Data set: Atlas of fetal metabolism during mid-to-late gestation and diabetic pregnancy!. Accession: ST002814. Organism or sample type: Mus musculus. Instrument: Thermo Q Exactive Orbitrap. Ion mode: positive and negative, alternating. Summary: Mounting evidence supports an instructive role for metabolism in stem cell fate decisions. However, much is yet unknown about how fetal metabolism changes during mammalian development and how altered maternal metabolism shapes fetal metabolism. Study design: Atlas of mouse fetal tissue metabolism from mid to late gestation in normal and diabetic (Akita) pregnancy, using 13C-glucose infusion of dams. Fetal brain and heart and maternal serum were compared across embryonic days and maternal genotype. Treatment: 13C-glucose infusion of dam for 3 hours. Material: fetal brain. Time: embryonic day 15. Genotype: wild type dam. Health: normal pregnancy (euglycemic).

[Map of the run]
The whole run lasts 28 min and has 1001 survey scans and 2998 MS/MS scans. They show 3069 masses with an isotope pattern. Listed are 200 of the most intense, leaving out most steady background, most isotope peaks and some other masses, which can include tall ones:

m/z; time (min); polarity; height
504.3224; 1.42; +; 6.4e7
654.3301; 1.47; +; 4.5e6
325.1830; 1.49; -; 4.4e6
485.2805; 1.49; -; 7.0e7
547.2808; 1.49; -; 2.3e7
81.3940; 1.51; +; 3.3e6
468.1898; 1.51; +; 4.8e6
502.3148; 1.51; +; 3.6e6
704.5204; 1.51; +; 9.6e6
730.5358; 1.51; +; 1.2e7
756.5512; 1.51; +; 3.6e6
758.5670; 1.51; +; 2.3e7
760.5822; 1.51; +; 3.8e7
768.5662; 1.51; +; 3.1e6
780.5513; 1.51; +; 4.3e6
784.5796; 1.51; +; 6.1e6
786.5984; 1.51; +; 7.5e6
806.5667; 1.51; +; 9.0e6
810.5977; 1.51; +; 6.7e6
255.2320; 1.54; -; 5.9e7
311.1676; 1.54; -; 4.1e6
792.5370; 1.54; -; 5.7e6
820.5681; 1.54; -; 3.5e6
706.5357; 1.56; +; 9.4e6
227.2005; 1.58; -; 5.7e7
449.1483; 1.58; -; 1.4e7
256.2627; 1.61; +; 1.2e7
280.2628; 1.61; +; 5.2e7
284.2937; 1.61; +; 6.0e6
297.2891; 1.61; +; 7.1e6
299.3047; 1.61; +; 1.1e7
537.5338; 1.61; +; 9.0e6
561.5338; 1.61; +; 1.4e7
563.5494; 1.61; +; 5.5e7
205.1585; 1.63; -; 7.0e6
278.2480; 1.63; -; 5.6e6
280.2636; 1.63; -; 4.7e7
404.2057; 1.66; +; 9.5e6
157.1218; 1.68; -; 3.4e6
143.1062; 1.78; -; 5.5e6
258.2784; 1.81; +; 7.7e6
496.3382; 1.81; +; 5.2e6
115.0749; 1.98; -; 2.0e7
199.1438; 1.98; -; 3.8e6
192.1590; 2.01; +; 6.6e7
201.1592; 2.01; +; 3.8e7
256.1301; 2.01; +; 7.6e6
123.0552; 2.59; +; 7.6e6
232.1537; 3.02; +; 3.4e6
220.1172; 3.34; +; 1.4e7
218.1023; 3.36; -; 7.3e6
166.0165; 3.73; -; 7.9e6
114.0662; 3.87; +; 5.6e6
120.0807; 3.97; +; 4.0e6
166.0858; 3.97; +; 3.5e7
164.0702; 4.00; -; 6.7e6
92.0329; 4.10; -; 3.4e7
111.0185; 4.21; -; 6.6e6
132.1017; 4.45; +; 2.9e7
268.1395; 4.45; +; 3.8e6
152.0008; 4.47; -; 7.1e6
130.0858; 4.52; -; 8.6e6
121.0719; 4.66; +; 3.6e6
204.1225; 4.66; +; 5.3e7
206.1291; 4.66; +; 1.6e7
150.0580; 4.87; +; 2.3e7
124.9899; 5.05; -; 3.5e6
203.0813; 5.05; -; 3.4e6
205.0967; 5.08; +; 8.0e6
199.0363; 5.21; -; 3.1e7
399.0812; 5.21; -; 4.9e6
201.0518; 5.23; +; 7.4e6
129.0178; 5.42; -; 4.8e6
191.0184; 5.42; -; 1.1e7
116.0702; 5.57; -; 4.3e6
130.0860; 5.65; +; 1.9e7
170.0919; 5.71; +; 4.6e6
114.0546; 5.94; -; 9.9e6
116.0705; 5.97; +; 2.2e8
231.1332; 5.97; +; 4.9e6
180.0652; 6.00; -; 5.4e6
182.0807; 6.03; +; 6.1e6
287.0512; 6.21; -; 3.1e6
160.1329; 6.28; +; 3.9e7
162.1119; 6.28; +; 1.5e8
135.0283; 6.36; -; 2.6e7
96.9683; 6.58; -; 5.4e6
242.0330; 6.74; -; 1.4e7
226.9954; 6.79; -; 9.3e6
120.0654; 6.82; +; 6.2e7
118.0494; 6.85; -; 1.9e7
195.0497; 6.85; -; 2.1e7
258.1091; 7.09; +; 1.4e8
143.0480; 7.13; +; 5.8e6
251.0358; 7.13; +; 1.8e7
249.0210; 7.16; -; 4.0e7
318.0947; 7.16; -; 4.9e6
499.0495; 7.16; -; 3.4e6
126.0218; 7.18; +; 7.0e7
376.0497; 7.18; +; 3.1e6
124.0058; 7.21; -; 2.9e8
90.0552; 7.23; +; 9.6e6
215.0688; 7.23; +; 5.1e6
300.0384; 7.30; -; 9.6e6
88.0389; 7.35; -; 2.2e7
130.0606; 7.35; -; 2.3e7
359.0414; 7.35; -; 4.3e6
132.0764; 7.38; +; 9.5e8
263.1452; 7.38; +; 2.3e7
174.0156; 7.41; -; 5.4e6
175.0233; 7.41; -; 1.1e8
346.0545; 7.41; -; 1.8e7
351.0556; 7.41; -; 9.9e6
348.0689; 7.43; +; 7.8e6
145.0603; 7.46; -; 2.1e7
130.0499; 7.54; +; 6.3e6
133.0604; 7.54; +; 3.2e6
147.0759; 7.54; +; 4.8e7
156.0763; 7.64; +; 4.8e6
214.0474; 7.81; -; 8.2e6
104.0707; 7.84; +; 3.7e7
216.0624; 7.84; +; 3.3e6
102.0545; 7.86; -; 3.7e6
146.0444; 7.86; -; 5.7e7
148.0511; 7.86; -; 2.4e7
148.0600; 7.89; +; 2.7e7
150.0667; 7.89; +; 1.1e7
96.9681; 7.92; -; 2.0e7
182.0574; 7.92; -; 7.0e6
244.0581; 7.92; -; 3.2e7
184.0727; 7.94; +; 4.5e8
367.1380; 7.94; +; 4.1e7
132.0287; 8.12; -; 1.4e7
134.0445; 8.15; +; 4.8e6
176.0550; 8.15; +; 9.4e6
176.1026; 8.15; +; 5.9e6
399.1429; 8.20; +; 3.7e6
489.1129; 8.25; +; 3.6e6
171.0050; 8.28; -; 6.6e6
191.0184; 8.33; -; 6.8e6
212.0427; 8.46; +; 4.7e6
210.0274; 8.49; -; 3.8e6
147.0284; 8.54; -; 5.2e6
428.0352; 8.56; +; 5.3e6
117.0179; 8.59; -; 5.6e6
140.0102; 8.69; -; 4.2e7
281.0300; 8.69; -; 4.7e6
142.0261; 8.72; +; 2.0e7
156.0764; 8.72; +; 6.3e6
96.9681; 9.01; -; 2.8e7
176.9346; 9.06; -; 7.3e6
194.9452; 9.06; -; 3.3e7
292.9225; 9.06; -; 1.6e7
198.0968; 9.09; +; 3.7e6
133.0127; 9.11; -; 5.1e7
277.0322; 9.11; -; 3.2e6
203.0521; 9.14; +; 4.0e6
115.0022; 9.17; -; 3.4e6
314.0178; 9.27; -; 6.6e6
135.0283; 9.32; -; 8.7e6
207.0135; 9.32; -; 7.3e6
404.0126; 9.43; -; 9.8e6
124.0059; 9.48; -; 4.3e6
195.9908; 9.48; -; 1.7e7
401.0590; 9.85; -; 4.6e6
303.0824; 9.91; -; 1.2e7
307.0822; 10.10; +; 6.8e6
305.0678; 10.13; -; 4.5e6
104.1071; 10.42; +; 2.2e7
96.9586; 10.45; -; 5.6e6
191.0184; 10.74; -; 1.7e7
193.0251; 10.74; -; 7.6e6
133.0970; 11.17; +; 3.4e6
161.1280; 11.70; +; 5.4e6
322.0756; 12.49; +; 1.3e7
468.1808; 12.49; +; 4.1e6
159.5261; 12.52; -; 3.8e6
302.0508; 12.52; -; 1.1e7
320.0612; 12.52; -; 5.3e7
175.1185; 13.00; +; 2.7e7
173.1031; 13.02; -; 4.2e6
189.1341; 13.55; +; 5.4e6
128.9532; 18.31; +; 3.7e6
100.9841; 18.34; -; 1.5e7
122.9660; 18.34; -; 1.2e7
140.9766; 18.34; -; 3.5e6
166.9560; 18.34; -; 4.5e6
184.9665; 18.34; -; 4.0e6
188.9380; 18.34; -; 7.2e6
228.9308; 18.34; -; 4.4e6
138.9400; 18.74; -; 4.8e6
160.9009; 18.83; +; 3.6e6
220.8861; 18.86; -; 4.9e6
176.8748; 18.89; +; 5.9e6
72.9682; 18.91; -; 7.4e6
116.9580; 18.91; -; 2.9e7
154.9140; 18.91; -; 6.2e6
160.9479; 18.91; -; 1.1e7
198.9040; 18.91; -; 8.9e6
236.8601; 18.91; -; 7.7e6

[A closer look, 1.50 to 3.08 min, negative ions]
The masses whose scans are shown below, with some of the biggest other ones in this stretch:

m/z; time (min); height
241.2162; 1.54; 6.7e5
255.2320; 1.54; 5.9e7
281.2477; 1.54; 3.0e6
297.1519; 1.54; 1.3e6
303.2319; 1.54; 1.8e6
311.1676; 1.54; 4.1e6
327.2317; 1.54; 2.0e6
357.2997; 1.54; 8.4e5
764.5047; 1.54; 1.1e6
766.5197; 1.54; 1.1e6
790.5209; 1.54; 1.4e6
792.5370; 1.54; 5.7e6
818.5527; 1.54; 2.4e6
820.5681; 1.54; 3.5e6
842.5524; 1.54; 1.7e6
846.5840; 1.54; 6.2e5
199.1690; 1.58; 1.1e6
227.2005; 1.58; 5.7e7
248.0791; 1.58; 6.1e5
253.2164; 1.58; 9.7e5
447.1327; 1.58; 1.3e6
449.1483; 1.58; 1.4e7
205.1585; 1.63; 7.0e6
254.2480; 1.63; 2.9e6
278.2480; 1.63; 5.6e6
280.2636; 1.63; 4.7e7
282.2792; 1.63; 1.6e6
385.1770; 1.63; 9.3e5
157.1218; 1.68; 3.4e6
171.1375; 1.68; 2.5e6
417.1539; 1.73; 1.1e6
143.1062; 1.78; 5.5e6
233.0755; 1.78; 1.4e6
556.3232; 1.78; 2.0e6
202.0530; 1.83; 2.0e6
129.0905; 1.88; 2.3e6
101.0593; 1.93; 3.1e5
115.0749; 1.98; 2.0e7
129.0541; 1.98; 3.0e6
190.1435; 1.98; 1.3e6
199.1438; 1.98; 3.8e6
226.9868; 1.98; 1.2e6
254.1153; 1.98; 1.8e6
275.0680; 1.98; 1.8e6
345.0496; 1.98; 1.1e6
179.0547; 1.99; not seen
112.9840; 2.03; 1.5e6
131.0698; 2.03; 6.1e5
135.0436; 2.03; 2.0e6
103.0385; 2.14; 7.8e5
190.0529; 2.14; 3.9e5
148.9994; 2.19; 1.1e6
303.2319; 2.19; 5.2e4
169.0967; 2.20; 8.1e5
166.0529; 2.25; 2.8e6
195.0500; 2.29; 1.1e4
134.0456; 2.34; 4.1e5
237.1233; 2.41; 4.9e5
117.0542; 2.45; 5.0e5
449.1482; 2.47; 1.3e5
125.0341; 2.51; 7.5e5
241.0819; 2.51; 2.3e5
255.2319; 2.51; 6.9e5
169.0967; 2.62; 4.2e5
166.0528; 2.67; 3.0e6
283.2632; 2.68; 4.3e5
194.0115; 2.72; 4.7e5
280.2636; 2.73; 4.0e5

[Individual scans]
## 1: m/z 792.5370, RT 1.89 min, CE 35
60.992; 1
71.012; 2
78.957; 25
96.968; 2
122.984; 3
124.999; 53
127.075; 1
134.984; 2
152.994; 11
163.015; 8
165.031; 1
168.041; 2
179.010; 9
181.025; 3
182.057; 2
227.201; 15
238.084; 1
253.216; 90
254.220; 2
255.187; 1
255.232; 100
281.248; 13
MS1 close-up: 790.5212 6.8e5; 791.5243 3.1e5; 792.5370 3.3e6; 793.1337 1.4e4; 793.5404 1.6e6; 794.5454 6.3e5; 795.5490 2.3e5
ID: [M-H]- of C41H80NO11P; a weak lead is CCCCCCCCCCCCCCCC(=O)OCC(COP(=O)(O)OCCNC(=O)OCCOC)OC(=O)CCCCCCCCCCCCCCC or something close to it.
Fragment ions:
  m/z 281.248 C18H33O2-
  m/z 255.232 C16H31O2-
  m/z 253.216 C16H29O2-
  m/z 227.201 C14H27O2-

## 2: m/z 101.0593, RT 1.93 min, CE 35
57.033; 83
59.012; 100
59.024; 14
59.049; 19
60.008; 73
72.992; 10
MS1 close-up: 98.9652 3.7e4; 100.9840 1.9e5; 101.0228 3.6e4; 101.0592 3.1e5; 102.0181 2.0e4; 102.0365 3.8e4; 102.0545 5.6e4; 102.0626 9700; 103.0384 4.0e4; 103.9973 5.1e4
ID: Precursor loses C2H2O to 59.049, C3H6 to 59.012.

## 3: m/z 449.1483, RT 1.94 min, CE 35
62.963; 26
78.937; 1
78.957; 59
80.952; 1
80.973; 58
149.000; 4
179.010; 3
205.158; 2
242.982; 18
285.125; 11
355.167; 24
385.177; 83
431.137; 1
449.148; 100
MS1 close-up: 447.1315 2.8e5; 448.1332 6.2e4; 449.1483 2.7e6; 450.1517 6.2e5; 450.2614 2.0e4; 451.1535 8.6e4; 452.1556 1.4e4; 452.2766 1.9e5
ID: Ion C19H31O8P2-, likely [M-H]- of C19H32O8P2; structure open.

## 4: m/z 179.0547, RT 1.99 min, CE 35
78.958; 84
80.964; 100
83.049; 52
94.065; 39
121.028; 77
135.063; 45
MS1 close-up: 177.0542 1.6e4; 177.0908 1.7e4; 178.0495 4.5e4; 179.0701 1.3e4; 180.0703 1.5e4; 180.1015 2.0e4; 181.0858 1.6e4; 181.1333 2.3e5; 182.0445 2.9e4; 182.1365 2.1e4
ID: Best ion formula, uncertain: C6H11O6-. This scan alone may not settle the call. Some main peaks are unassigned, so the spectrum may be mixed.

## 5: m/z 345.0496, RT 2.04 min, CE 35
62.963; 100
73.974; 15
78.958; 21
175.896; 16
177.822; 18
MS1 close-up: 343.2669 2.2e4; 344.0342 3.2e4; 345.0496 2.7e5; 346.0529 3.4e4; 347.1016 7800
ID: Likely inorganic or metal-containing ion.

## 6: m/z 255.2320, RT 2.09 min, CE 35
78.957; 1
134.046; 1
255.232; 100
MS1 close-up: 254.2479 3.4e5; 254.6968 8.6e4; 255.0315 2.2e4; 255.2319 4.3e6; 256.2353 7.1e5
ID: Ion C16H31O2-, likely [M-H]- of C16H32O2; structure open.

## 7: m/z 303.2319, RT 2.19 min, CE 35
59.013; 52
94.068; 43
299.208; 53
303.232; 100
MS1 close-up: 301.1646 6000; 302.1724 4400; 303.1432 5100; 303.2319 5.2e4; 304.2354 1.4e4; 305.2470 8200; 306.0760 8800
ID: Best ion formula, uncertain: C20H31O2-.

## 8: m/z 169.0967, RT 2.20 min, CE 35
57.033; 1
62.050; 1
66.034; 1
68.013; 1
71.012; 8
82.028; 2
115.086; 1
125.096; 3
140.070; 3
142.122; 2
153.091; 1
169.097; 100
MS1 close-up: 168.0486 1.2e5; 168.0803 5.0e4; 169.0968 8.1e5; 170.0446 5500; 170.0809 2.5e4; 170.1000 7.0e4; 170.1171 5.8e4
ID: Best ion formula, uncertain: C8H13N2O2-. The call may need more than this one scan.

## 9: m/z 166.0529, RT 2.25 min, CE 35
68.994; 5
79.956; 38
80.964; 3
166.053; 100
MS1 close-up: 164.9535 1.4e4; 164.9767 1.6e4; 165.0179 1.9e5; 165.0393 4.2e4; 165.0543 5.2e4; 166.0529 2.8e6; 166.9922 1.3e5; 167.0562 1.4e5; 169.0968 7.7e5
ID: Likely inorganic or metal-containing ion. This scan alone may not settle the call.

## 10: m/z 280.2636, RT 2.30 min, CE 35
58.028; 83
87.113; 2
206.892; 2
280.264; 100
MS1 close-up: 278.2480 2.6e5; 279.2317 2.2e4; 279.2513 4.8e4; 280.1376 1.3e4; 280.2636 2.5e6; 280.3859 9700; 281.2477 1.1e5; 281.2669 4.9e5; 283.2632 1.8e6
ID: Best ion formula, uncertain: C18H34NO-.

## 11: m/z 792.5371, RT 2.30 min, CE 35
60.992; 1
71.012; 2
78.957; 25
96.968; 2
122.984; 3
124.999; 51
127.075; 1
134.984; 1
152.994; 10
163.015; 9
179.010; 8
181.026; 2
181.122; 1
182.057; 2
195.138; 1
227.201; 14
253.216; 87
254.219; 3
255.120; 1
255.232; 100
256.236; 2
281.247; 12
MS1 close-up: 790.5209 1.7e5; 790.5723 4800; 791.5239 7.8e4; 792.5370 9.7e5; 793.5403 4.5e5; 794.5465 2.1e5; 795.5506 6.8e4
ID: [M-H]- of C41H80NO11P; a weak lead is CCCCCCCCCCCCCCCC(=O)OCC(COP(=O)(O)OCCNC(=O)OCCOC)OC(=O)CCCCCCCCCCCCCCC or something close to it.
Fragment ions:
  m/z 281.247 C18H33O2-
  m/z 255.232 C16H31O2-
  m/z 253.216 C16H29O2-
  m/z 227.201 C14H27O2-

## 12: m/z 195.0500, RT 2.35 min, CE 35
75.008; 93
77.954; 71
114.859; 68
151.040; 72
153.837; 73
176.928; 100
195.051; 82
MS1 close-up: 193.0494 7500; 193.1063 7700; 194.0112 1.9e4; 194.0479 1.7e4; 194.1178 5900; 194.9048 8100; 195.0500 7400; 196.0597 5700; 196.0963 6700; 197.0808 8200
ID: Best ion formula, uncertain: C6H11O7-. Some main peaks are unassigned, so the spectrum may be mixed. The spectrum may be mixed.

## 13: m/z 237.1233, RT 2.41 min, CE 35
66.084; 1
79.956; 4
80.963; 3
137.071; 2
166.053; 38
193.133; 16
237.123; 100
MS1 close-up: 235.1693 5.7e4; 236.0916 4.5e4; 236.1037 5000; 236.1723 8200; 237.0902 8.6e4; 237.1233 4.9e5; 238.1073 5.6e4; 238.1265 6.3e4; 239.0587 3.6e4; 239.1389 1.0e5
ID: Best ion formula, uncertain: C12H17N2O3-. This scan alone may not settle the call.

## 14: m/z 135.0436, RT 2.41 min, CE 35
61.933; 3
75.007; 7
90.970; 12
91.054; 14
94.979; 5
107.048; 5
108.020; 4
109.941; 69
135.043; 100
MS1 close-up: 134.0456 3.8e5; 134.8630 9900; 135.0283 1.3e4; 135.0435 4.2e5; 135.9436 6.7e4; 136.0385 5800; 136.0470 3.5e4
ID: Precursor loses CO2 to 91.054. Small ions: 108.020 C4H2N3O-.

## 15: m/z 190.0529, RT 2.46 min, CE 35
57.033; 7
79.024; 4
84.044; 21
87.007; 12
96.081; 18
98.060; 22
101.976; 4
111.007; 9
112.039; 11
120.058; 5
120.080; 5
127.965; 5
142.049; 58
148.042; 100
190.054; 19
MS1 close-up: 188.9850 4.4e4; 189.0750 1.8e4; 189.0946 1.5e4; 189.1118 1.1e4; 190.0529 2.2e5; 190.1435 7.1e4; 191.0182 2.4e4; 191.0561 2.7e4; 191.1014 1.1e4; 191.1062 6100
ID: Best ion formula, uncertain: C7H12NO3S-. Another ion of the same compound would help confirm this. Some main peaks are unassigned, so the spectrum may be mixed.

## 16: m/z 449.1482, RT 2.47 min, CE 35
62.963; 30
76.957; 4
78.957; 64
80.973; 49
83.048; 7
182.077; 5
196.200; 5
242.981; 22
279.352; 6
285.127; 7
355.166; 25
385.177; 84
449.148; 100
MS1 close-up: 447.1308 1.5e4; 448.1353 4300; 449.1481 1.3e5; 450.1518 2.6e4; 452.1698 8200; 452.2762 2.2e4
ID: Ion C19H31O8P2-, likely [M-H]- of C19H32O8P2; structure open.

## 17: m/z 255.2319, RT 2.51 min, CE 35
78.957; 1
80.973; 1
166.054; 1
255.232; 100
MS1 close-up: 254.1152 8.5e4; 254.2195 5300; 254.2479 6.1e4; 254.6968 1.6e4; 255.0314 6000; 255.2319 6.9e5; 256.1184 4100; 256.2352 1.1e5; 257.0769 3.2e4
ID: Best ion formula, uncertain: C16H31O2-.

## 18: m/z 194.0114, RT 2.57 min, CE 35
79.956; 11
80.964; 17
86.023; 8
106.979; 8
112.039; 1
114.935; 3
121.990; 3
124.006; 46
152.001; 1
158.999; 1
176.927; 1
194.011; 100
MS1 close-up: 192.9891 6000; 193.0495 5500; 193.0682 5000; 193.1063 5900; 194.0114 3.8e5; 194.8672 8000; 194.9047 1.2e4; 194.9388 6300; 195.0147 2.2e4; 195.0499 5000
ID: Ion C5H8NO5S-, likely [M-H]- of C5H9NO5S; structure open.

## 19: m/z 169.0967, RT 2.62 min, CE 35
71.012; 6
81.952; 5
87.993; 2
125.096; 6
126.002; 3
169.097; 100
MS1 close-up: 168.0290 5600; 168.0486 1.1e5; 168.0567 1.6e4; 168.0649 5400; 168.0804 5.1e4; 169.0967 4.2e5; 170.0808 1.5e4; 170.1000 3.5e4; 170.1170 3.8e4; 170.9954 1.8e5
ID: Best ion formula, uncertain: C8H13N2O2-. The call may need more than this one scan.

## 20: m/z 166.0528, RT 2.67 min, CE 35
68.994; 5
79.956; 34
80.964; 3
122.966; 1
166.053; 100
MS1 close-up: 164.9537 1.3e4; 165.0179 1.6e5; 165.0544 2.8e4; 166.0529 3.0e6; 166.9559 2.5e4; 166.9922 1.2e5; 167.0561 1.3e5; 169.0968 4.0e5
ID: Likely inorganic or metal-containing ion. This scan alone may not settle the call.

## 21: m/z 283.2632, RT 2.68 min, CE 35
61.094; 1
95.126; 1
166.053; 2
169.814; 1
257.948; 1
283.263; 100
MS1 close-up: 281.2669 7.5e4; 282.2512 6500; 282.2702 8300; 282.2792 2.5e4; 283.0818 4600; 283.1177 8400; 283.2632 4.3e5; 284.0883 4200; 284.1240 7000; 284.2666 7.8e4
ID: The ion is C18H35O2-.

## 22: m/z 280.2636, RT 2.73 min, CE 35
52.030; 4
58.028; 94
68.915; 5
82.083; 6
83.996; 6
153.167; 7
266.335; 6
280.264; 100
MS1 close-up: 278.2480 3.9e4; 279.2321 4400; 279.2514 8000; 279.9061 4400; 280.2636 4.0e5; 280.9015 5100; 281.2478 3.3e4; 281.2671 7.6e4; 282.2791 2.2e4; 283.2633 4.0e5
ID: Best ion formula, uncertain: C18H34NO-.

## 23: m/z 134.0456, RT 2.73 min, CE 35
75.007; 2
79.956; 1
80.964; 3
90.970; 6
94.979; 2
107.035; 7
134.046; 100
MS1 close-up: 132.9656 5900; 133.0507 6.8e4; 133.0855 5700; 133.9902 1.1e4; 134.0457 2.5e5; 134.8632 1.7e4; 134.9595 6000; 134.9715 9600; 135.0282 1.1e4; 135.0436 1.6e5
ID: The ion is C4H8NO4-. This scan alone may not settle the call.

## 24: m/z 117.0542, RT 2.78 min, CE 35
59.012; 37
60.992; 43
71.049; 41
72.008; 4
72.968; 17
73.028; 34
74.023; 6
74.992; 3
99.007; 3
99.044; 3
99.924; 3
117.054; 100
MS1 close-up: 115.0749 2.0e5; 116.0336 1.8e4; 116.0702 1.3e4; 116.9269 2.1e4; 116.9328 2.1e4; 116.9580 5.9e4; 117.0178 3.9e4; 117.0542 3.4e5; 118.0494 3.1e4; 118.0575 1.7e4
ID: Precursor loses CH2O2 to 71.049, C4H8 to 60.992.

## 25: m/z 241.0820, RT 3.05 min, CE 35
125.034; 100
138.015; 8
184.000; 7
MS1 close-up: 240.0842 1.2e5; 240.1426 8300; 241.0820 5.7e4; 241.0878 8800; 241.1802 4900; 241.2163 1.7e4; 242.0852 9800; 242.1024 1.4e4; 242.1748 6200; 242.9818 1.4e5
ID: Best ion formula, uncertain: C10H13N2O5-. This scan alone may not settle the call.

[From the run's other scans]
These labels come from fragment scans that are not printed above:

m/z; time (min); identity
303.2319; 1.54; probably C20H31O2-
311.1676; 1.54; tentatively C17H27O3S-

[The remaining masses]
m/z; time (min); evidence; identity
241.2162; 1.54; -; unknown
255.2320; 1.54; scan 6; probably C16H32O2 [M-H]-
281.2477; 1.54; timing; probably an in-source fragment of the molecule that gives 792.5370 (C41H80NO11P)
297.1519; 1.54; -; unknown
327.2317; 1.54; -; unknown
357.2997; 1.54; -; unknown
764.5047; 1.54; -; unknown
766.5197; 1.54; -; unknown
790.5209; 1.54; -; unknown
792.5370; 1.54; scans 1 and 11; tentatively CCCCCCCCCCCCCCCC(=O)OCC(COP(=O)(O)OCCNC(=O)OCCOC)OC(=O)CCCCCCCCCCCCCCC or an isomer, C41H80NO11P [M-H]-
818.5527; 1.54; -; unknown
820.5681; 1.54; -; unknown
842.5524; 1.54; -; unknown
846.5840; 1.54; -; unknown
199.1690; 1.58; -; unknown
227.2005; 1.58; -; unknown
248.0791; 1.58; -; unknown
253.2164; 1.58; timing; probably an in-source fragment of the molecule that gives 792.5370 (C41H80NO11P)
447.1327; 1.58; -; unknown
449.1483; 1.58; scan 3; probably C19H32O8P2 [M-H]-
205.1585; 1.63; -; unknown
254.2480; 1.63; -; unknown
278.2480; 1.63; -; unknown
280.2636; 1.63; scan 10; tentatively C18H34NO-
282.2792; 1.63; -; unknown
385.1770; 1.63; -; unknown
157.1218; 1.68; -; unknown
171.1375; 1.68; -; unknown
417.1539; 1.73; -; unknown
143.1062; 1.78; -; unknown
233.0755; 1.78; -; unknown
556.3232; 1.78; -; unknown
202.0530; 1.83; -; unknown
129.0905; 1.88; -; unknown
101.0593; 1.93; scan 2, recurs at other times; unknown (perhaps background, or a peak's tail)
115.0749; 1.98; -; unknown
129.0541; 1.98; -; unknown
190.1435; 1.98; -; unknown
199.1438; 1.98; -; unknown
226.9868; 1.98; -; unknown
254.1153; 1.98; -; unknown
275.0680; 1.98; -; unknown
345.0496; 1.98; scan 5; probably an inorganic or metal-containing ion
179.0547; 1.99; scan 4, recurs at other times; tentatively C6H11O6- (the spectrum may be mixed) (not in the survey scan, so doubtful) (perhaps background, or a peak's tail)
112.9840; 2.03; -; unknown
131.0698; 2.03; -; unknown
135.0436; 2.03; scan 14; unknown
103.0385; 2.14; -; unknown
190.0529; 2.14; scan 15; tentatively C7H12NO3S- (the spectrum may be mixed)
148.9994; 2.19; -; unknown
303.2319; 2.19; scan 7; tentatively C20H31O2-
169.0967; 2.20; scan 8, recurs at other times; tentatively C8H13N2O2- (perhaps background, or a peak's tail)
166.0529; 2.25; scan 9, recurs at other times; probably an inorganic or metal-containing ion (perhaps background, or a peak's tail)
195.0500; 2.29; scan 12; tentatively C6H11O7- (the spectrum may be mixed)
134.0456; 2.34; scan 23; probably C4H8NO4-
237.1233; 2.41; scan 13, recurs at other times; tentatively C12H17N2O3- (perhaps background, or a peak's tail)
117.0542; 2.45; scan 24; unknown
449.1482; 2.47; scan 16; probably C19H32O8P2 [M-H]-
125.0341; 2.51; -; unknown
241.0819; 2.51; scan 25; tentatively C10H13N2O5-
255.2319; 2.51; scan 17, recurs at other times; tentatively C16H31O2- (perhaps background, or a peak's tail)
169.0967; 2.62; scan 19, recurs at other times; tentatively C8H13N2O2- (perhaps background, or a peak's tail)
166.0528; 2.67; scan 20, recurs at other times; probably an inorganic or metal-containing ion (perhaps background, or a peak's tail)
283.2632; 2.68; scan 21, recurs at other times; probably C18H35O2- (perhaps background, or a peak's tail)
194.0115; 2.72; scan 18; probably C5H9NO5S [M-H]-
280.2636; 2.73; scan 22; tentatively C18H34NO-

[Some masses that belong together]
- At 1.54 min, 3 masses probably come from one molecule, tentatively CCCCCCCCCCCCCCCC(=O)OCC(COP(=O)(O)OCCNC(=O)OCCOC)OC(=O)CCCCCCCCCCCCCCC or an isomer (C41H80NO11P): 792.5370 [M-H]-, 253.2164 fragment and 281.2477 fragment.